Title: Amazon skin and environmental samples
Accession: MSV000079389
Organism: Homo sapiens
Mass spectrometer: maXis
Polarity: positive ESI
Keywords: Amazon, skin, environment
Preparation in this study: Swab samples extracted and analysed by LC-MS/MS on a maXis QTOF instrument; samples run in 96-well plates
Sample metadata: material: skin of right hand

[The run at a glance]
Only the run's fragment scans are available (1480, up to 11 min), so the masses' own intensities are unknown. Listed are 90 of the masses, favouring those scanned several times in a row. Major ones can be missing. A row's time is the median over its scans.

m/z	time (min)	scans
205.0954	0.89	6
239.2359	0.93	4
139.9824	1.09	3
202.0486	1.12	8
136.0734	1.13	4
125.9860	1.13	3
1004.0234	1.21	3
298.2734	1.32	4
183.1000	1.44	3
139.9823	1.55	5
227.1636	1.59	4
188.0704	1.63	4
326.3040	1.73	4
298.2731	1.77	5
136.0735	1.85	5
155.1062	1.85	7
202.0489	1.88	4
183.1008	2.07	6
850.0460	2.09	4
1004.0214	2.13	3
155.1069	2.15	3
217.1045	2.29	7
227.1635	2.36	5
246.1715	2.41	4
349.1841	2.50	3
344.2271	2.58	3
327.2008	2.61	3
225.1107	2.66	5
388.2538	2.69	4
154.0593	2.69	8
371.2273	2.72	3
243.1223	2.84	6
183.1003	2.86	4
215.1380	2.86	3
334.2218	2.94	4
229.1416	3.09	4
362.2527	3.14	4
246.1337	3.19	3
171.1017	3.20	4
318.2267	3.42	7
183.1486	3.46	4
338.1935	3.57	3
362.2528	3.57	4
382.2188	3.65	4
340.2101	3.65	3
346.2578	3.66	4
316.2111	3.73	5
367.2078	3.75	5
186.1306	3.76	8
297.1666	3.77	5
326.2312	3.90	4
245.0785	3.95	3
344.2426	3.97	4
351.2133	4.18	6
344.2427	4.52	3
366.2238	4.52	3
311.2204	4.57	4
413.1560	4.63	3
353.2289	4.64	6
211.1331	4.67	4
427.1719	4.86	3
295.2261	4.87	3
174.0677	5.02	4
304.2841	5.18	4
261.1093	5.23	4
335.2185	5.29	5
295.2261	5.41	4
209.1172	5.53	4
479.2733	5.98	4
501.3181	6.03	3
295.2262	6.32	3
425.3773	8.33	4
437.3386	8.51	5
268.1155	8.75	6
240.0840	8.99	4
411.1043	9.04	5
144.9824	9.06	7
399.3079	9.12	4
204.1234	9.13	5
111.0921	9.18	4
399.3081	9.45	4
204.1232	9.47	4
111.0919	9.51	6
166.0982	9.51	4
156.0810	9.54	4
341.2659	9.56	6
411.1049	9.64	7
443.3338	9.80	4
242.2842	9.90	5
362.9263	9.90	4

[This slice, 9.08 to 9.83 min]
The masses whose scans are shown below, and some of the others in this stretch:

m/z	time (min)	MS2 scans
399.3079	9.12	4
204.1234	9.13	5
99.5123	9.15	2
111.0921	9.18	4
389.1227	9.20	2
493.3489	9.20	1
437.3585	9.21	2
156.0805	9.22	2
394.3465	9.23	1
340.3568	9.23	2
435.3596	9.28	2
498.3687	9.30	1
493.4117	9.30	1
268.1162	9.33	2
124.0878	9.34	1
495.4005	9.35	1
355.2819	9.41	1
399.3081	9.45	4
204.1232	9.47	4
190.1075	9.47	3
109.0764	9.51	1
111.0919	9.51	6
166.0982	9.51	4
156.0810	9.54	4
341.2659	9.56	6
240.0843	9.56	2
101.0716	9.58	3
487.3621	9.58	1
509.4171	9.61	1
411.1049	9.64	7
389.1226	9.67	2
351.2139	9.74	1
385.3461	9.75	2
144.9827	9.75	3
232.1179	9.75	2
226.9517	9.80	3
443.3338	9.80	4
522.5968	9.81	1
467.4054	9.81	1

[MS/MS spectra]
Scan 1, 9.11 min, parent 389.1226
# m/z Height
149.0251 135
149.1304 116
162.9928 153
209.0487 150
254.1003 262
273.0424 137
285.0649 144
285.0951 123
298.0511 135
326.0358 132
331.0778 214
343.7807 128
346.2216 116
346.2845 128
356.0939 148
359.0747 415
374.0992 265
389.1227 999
Tentative composition C20H21O8+.

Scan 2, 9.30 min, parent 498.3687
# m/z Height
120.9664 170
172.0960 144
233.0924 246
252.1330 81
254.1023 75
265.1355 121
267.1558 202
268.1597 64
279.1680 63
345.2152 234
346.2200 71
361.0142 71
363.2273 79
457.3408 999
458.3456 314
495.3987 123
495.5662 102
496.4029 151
Tentative composition C26H54NNaO4P+. This ion alone may not settle the call. Estimated probability 0.61.
Peaks:
457.3408 = C24H51NaO4P+ (loss of C2H3N)
345.2152 = C16H35NaO4P+

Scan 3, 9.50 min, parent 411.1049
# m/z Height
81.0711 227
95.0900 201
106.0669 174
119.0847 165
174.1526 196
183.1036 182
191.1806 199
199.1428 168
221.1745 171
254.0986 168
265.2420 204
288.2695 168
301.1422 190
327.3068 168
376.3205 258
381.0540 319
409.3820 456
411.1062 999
Tentative composition C20H20NaO8+. This scan alone may not settle the call. Some main peaks are unassigned, so the spectrum may be mixed.

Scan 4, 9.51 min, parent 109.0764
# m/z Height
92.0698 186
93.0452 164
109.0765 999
Tentative composition C6H9N2+. May be an in-source fragment.

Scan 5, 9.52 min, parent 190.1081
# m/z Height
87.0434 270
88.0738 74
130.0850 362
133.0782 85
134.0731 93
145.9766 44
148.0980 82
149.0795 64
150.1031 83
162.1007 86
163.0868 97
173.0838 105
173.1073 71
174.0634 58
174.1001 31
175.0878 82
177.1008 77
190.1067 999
Tentative composition C8H16NO4+.

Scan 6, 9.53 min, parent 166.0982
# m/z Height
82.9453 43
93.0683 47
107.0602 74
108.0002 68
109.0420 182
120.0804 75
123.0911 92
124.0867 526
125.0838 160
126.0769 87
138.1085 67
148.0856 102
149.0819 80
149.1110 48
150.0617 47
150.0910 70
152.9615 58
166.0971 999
Ion C8H12N3O+, likely [M+H]+ of C8H11N3O; structure open. This scan alone may not settle the call. Estimated probability 0.85.
Peaks:
166.0971 = C8H12N3O+ (precursor)
124.0867 = C6H10N3+ (loss of C2H2O)
123.0911 = C7H11N2+ (loss of HNCO)
107.0602 = C6H7N2+ (loss of C2H5NO)
Ranked candidates for C8H11N3O [M+H]+:
N-(4,6-dimethylpyrimidin-2-yl)acetamide, CC(=O)Nc1nc(C)cc(C)n1 (28%)
N-(2,4-diaminophenyl)acetamide, CC(=O)Nc1ccc(N)cc1N (4%)
none of these (68%)

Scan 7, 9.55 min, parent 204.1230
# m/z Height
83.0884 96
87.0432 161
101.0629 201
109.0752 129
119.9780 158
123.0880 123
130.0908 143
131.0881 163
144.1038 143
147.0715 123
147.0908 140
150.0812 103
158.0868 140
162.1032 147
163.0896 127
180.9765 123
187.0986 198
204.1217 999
Tentative composition C9H18NO4+.

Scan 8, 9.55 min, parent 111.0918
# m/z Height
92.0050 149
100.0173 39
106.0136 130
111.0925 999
Tentative composition C6H11N2+.

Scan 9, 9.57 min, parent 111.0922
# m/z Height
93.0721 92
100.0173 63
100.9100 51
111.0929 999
Tentative composition C6H11N2+.

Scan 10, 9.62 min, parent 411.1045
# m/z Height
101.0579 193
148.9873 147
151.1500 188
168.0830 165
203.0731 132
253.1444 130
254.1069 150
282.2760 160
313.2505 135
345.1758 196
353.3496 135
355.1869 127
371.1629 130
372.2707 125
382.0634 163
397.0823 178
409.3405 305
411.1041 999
Tentative composition C20H20NaO8+. This scan alone may not settle the call.

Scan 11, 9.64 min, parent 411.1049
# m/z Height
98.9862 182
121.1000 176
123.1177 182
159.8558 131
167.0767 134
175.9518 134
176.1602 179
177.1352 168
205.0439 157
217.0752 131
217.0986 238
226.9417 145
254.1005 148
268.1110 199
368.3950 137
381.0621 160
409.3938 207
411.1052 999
Tentative composition C20H20NaO8+. This scan alone may not settle the call.

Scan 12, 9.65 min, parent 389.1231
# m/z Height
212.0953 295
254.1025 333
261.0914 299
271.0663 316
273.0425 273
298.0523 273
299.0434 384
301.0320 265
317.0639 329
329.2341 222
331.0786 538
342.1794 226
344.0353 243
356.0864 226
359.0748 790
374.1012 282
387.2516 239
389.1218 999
Ion C20H21O8+, likely [M+H]+ of C20H20O8; structure open.

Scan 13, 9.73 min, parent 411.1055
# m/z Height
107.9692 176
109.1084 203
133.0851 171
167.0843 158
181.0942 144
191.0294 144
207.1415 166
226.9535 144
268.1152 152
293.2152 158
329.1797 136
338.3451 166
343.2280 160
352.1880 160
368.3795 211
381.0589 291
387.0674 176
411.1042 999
Appears at about the same time as scan 12, and together they fit one molecule, C20H20O8, as [M+H]+ there and [M+Na]+ here. So this ion is probably C20H20NaO8+.

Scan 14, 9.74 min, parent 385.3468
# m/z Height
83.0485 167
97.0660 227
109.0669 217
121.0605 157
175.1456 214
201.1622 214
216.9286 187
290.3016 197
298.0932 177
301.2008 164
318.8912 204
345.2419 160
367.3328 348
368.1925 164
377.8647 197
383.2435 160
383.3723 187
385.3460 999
Tentative composition C27H45O+. Some main peaks are unassigned, so the spectrum may be mixed.

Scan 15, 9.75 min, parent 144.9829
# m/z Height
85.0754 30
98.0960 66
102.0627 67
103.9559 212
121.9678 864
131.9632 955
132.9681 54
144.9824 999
Likely inorganic or metal-containing ion. Estimated probability 0.80.

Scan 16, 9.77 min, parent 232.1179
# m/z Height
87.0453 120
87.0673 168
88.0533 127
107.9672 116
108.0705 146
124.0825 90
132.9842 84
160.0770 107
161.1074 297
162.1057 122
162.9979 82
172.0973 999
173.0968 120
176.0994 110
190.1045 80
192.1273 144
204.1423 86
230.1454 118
Tentative composition C10H18NO5+.

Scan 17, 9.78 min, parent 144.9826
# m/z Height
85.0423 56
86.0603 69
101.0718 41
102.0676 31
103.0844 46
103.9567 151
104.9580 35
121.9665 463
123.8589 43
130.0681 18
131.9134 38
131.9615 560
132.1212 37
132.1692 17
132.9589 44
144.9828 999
Likely iron adduct ion: FeC3H7NO2+. Estimated probability 0.95.

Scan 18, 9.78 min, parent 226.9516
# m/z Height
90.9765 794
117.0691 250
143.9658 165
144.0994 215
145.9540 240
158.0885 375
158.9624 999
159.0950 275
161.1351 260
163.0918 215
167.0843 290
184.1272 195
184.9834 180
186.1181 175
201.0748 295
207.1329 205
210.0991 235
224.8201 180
Likely salt cluster ion. This scan alone may not settle the call. Estimated probability 0.71.

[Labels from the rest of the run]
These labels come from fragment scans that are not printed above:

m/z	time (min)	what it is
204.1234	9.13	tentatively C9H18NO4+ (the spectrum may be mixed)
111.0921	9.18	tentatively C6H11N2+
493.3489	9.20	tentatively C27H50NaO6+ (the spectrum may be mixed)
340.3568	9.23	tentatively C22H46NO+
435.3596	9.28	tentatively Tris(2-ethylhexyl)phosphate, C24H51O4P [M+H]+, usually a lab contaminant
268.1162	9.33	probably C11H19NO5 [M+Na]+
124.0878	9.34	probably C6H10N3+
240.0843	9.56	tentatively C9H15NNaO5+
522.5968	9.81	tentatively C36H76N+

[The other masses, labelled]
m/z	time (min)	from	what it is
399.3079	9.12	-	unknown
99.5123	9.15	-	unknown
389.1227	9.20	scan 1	tentatively C20H21O8+
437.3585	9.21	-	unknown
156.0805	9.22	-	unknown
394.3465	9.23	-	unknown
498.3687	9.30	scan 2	tentatively C26H54NNaO4P+
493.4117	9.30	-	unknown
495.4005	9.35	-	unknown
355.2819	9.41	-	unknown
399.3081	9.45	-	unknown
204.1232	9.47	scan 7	tentatively C9H18NO4+
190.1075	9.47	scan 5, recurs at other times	tentatively C8H16NO4+ (perhaps background, or a peak's tail)
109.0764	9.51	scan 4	tentatively C6H9N2+
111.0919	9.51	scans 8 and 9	tentatively C6H11N2+
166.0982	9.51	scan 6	probably C8H11N3O [M+H]+
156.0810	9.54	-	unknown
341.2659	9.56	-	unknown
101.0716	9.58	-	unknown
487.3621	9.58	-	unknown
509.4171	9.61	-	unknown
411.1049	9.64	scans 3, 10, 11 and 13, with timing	probably [M+Na]+ of the molecule that gives 389.1226 (C20H20O8)
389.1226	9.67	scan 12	probably C20H20O8 [M+H]+
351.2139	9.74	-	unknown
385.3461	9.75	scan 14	tentatively C27H45O+ (the spectrum may be mixed)
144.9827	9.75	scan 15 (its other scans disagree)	probably an inorganic or metal-containing ion
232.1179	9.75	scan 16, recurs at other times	tentatively C10H18NO5+ (perhaps background, or a peak's tail)
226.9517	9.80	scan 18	probably a salt cluster ion
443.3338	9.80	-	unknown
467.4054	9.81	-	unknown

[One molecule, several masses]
- At 9.67 min, 2 masses probably come from one molecule, C20H20O8: 389.1226 [M+H]+ and 411.1049 [M+Na]+.